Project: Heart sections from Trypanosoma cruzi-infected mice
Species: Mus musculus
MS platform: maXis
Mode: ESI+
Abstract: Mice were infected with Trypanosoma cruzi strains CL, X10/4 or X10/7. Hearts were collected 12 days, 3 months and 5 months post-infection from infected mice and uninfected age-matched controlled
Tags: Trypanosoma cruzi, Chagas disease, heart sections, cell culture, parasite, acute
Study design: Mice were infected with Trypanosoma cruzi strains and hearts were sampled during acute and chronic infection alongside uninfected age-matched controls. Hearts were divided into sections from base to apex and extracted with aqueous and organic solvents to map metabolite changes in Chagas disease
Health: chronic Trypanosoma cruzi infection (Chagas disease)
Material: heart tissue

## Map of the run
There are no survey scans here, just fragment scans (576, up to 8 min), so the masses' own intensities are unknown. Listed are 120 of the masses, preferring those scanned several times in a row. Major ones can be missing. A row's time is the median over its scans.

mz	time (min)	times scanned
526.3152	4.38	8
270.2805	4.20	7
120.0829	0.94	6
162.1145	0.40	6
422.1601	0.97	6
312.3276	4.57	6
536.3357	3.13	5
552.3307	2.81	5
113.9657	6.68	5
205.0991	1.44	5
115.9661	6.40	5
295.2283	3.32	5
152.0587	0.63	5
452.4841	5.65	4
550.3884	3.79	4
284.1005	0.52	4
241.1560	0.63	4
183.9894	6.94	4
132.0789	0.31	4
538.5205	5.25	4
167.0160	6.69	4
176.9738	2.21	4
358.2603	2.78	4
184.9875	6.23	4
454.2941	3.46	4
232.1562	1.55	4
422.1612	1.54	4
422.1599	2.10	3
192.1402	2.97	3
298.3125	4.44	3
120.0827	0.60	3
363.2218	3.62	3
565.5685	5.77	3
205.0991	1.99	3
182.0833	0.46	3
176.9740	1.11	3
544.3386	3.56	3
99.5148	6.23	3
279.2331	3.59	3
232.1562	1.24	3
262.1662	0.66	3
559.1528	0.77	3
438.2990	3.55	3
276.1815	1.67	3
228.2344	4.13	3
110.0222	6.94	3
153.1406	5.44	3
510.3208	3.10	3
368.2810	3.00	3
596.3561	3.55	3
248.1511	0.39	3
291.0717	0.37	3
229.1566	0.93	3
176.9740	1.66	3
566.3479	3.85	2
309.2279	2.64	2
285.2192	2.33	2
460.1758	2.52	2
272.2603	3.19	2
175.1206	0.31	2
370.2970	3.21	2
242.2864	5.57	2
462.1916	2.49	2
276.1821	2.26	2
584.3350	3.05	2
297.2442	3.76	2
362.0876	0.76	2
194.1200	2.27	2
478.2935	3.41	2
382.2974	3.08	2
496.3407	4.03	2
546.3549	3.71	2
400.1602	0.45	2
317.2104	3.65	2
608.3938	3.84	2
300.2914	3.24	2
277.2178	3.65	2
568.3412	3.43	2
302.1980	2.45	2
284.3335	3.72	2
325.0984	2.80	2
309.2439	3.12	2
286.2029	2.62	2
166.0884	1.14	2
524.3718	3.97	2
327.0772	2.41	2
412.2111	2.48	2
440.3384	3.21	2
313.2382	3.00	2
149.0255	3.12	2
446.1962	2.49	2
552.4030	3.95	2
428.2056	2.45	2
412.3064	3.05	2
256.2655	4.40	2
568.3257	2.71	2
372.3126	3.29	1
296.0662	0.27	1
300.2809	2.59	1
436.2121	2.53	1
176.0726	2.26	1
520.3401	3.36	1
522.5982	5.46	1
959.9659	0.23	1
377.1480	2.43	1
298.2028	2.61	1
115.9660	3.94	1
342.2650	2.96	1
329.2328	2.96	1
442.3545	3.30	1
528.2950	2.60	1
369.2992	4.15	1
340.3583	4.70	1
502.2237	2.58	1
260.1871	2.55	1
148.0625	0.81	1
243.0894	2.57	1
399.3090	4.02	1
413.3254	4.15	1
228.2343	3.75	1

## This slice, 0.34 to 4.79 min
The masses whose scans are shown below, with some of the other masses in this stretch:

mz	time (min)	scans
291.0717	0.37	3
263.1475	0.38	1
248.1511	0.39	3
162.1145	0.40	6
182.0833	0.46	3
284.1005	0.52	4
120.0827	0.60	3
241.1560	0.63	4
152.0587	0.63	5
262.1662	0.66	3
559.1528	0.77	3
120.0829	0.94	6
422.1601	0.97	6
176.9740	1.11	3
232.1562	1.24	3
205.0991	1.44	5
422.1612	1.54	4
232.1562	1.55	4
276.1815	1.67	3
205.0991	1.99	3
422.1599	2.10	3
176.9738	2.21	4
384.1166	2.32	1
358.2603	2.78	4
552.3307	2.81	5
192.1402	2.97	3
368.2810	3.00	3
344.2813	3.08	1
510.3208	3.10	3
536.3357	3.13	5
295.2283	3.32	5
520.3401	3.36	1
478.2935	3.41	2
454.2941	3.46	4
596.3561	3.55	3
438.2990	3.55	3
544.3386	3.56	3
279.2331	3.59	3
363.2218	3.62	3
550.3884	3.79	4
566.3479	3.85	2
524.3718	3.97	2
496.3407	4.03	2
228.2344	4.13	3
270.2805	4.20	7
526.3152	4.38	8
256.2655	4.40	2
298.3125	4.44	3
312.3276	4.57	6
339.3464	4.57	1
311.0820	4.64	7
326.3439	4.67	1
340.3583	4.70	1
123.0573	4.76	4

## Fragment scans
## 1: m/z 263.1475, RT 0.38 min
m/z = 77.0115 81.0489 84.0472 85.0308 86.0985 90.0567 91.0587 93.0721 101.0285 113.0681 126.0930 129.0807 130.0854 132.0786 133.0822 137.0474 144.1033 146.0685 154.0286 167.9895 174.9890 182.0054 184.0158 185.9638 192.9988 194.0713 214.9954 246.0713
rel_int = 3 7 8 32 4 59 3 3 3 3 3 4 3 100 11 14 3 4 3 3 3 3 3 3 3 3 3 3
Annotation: Ion formula C8H19N6O4+; adduct and structure open. Class: Carboxylic acids and derivatives.
Annotated peaks: m/z 90.0567 C3H8NO2+

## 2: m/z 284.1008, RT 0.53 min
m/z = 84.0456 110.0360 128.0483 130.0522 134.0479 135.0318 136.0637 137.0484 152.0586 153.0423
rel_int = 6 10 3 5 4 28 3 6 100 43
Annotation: C10H14N5O5+; most likely C10H13N5O5 as [M+H]+. No structure assigned. Class: Purine nucleosides.
Chance of each structure for C10H13N5O5 [M+H]+: Guanosine, Nc1nc2c(ncn2C2OC(CO)C(O)C2O)c(=O)[nH]1, p=0.42; other, p=0.58
Annotated peaks: m/z 110.0360 C4H4N3O+; m/z 84.0456 C4H6NO+

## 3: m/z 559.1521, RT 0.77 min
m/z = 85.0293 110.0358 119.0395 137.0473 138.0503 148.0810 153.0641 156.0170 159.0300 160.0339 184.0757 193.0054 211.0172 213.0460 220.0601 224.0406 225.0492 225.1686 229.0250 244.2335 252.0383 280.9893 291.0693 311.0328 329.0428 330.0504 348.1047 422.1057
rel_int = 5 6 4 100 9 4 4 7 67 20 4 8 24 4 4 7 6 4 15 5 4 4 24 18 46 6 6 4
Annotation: Ion formula C20H24N8NaO10+; adduct and structure open. Class: Purine nucleosides.
Annotated peaks: m/z 193.0054 C2H6N2NaO7+; m/z 110.0358 C4H4N3O+; m/z 85.0293 C4H5O2+

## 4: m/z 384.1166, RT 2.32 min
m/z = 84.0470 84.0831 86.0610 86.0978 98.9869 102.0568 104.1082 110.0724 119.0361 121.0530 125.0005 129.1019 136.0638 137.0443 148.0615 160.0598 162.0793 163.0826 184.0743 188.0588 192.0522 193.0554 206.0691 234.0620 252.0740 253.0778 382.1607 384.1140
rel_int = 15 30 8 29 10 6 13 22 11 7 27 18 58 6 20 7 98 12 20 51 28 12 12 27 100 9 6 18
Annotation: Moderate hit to S-N6-succinyladenosine, O=C(O)CC(Nc1ncnc2c1ncn2C1OC(CO)C(O)C1O)C(=O)O; C14H17N5O8 as [M+H]+. The formula is firmer than the structure. Compound class: Nucleosides, nucleotides, and analogues / Purine nucleosides.
Annotated peaks: m/z 384.1140 C14H18N5O8+ (precursor); m/z 252.0740 C9H10N5O4+; m/z 119.0361 C5H3N4+

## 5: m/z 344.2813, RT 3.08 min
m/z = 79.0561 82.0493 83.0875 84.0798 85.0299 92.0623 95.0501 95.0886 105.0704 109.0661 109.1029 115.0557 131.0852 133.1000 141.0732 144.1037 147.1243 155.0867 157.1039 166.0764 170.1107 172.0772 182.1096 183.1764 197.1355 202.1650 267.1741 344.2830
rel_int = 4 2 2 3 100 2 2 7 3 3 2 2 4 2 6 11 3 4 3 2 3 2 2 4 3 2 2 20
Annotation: Tentative: CAR 12:0 (C19H37NO4, [M+H]+). Branching and the place of the chain on the backbone are not determined. Compound class: acylcarnitine.
Annotated peaks: m/z 344.2830 C19H38NO4+ (precursor); m/z 183.1764 C12H23O+; m/z 109.1029 C8H13+; m/z 85.0299 C4H5O2+

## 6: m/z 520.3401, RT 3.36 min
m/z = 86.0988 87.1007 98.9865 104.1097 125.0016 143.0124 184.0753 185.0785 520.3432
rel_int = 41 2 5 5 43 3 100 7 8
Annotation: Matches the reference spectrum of LPC 18:2: C26H50NO7P, ion [M+H]+. Class: lysophosphatidylcholine.

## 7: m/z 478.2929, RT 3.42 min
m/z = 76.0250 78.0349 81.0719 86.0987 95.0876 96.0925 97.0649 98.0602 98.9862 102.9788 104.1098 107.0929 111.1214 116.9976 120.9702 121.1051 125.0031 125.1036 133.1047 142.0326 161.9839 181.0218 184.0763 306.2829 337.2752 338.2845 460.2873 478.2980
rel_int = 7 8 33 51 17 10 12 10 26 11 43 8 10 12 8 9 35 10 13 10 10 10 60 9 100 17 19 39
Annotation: Ion formula C23H45NO7P+; adduct and structure open. Class: Glycerophospholipids.
Annotated peaks: m/z 478.2980 C23H45NO7P+ (precursor); m/z 460.2873 C23H43NO6P+; m/z 338.2845 C17H41NO3P+; m/z 337.2752 C21H37O3+; m/z 184.0763 C12H10NO+; m/z 120.9702 C2H2O4P+; m/z 98.0602 C5H8NO+; m/z 97.0649 C6H9O+; m/z 78.0349 C5H4N+

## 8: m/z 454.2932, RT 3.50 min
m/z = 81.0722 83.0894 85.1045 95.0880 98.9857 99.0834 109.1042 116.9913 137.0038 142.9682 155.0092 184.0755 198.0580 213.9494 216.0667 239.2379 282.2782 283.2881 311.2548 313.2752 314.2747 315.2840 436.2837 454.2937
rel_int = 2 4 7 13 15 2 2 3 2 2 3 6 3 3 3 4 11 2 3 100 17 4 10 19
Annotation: Ion formula C21H45NO7P+; adduct and structure open. Class: Glycerophospholipids.
Annotated peaks: m/z 436.2837 C21H43NO6P+; m/z 313.2752 C19H37O3+; m/z 282.2782 C18H36NO+; m/z 184.0755 C12H10NO+; m/z 98.9857 H4O4P+

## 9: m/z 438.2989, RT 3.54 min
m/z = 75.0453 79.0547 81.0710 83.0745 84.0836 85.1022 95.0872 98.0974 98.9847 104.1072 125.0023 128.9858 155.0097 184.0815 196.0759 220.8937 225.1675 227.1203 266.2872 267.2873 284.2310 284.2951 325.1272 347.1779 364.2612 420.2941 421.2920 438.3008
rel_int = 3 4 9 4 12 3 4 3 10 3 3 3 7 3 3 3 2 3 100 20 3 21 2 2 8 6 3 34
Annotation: C21H44NO6P, [M+H]+: LPE O-16:1 or an isomer (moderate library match). Class: ether lysophosphatidylethanolamine.
Annotated peaks: m/z 438.3008 C21H45NO6P+ (precursor); m/z 364.2612 C18H39NO4P+; m/z 284.2951 C18H38NO+; m/z 266.2872 C18H36N+; m/z 155.0097 C3H8O5P+; m/z 98.9847 H4O4P+; m/z 98.0974 C6H12N+; m/z 95.0872 C7H11+; m/z 85.1022 C6H13+; m/z 81.0710 C6H9+; m/z 79.0547 C6H7+

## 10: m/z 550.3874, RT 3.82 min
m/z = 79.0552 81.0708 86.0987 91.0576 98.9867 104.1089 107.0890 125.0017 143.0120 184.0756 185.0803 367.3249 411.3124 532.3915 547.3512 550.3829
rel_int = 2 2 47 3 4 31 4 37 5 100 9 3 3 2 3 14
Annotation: Ion formula C28H57NO7P+; adduct and structure open. Class: Glycerophospholipids.
Annotated peaks: m/z 550.3829 C28H57NO7P+ (precursor); m/z 184.0756 C12H10NO+

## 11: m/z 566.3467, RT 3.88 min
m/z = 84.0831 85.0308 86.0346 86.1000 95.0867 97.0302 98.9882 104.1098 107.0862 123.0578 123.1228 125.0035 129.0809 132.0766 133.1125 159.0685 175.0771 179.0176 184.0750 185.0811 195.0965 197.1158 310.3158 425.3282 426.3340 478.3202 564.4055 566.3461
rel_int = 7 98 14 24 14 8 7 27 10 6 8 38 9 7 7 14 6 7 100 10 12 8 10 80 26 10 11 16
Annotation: Ion formula C27H53NO9P+; adduct and structure open. Class: Glycerophospholipids.
Annotated peaks: m/z 566.3461 C27H53NO9P+ (precursor); m/z 478.3202 C27H44NO6+; m/z 425.3282 C25H45O5+; m/z 197.1158 C11H17O3+; m/z 175.0771 C11H11O2+; m/z 107.0862 C8H11+; m/z 97.0302 C5H5O2+; m/z 95.0867 C7H11+

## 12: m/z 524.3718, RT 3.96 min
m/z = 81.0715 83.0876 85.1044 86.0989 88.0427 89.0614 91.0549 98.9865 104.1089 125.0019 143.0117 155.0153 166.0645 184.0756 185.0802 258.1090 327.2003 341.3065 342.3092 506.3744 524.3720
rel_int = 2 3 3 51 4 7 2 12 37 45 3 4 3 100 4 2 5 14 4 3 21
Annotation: LPC 18:0, C26H54NO7P, [M+H]+ (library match). Could also be LPC 18:0 or its isomer PC O-18:0. Compound class: lysophosphatidylcholine.
Annotated peaks: m/z 524.3720 C26H55NO7P+ (precursor); m/z 341.3065 C21H41O3+; m/z 258.1090 C8H21NO6P+; m/z 184.0756 C12H10NO+; m/z 81.0715 C6H9+

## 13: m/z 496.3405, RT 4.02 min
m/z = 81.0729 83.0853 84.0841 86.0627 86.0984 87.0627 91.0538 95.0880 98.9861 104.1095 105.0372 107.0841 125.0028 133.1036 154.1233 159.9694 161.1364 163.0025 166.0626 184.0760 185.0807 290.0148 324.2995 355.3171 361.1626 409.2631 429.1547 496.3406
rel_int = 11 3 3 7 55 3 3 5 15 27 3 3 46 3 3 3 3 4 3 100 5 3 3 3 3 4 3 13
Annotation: Ion formula C24H51NO7P+; adduct and structure open. Class: Glycerophospholipids.
Annotated peaks: m/z 496.3406 C24H51NO7P+ (precursor); m/z 184.0760 C12H10NO+

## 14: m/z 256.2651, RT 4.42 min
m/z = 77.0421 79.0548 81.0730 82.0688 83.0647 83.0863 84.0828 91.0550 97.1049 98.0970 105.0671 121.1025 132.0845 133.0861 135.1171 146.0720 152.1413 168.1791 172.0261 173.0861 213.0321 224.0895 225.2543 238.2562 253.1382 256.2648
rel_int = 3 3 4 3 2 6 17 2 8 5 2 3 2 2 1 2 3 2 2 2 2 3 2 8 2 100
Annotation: Ion formula C16H34NO+; adduct and structure open. A better scan would help confirm this.

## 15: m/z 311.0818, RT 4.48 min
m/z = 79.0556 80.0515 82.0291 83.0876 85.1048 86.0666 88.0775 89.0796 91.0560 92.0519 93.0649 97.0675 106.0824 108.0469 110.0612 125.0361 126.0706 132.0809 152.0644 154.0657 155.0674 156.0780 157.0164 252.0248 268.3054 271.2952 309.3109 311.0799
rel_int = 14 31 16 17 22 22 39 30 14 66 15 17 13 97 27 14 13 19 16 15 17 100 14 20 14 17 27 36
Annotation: Tentatively Sulfadimethoxine, COc1cc(NS(=O)(=O)c2ccc(N)cc2)nc(OC)n1 (C12H14N4O4S, [M+H]+). Class: Benzene and substituted derivatives.
Chance of each structure for C12H14N4O4S [M+H]+: Sulfadimethoxine, COc1cc(NS(=O)(=O)c2ccc(N)cc2)nc(OC)n1, p=0.58; Sulfadoxine, COc1ncnc(NS(=O)(=O)c2ccc(N)cc2)c1OC, p=0.08; sulphamoprine, COc1cc(OC)nc(NS(=O)(=O)c2ccc(N)cc2)n1, p=0.04; other, p=0.30
Annotated peaks: m/z 311.0799 C12H15N4O4S+ (precursor); m/z 156.0780 C6H10N3O2+; m/z 132.0809 C9H10N+; m/z 125.0361 C5H5N2O2+; m/z 110.0612 C6H8NO+; m/z 108.0469 C3H10NOS+; m/z 93.0649 C2H9N2O2+; m/z 92.0519 C3H10NS+; m/z 82.0291 C4H4NO+; m/z 79.0556 C6H7+

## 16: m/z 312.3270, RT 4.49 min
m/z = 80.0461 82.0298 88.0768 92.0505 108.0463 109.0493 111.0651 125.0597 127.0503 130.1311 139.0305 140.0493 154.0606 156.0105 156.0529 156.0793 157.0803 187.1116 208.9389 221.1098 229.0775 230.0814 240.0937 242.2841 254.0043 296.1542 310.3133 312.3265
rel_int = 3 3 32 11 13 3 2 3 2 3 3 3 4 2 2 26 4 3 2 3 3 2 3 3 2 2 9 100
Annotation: Tentative composition C20H42NO+.

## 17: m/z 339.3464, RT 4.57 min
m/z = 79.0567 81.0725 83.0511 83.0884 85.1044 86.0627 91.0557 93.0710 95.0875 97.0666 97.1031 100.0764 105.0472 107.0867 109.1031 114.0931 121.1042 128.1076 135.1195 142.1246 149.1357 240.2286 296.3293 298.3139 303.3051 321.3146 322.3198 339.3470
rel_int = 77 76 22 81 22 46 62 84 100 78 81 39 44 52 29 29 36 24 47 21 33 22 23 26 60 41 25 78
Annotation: Tentative composition C22H44NO+. The selected precursor is its M+1 isotope peak.

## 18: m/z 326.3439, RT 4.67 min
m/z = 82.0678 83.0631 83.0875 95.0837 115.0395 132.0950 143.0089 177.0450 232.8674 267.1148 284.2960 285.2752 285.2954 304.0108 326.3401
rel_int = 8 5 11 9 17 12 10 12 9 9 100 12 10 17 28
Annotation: Tentative composition C21H44NO+. A better scan would help confirm this.

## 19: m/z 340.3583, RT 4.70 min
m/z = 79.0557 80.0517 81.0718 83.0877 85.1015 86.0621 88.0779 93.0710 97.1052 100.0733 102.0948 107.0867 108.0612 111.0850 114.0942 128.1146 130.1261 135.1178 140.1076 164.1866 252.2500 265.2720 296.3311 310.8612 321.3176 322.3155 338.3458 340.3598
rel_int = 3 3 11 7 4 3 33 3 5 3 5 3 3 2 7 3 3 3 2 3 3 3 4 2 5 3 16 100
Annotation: Tentative composition C22H46NO+.

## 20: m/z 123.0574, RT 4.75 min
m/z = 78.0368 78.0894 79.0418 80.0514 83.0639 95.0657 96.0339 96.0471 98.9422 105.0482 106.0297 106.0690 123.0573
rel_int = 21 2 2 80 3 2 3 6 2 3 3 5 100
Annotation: Precursor loses HNCO to 80.0514, CH3NO to 78.0368.

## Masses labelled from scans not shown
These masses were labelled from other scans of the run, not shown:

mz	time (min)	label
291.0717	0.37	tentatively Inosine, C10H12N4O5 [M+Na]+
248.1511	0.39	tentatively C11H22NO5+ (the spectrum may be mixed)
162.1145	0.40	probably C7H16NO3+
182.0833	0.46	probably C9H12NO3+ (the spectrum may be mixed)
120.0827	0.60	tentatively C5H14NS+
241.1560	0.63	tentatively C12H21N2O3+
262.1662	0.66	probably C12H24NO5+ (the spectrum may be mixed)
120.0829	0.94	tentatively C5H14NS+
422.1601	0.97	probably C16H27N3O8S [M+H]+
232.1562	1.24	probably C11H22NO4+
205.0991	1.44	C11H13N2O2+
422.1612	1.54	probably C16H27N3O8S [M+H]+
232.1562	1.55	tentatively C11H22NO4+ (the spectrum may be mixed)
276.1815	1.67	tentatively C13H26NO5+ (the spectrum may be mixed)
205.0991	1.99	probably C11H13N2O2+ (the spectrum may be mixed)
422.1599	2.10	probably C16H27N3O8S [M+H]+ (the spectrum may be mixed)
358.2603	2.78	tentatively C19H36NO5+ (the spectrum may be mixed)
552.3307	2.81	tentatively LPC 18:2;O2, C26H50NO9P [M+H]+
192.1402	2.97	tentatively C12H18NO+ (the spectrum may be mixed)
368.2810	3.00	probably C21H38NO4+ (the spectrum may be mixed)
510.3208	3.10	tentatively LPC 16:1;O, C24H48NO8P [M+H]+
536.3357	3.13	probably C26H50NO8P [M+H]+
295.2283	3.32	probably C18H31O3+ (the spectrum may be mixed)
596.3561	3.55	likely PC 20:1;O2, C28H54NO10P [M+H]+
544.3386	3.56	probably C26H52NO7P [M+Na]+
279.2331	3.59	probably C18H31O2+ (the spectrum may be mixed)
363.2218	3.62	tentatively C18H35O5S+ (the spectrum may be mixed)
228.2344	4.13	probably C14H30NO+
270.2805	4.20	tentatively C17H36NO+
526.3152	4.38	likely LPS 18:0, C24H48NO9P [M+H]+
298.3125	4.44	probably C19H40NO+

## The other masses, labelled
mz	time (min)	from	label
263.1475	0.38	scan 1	C8H19N6O4+
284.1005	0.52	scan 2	probably C10H13N5O5 [M+H]+
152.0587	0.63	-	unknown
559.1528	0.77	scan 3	C20H24N8NaO10+
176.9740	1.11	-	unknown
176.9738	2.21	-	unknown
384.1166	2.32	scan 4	tentatively S-N6-succinyladenosine or an isomer, C14H17N5O8 [M+H]+
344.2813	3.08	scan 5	tentatively CAR 12:0 or an isomer, C19H37NO4 [M+H]+
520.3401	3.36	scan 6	putatively LPC 18:2, C26H50NO7P [M+H]+
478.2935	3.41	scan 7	C23H45NO7P+
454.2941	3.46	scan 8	C21H45NO7P+
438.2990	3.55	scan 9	tentatively LPE O-16:1 or an isomer, C21H44NO6P [M+H]+
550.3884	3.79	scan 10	C28H57NO7P+
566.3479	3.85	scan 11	C27H53NO9P+
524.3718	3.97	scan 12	putatively LPC 18:0 or an isomer, C26H54NO7P [M+H]+
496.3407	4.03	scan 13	C24H51NO7P+
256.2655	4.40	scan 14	probably C16H34NO+
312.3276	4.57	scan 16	tentatively C20H42NO+
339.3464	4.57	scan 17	perhaps an isotope peak of C22H44NO+
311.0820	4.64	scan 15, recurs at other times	tentatively Sulfadimethoxine, C12H14N4O4S [M+H]+, often an added standard (perhaps background, or a peak's tail)
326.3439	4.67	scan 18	tentatively C21H44NO+
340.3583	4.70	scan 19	tentatively C22H46NO+
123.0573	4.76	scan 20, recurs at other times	unknown (perhaps background, or a peak's tail)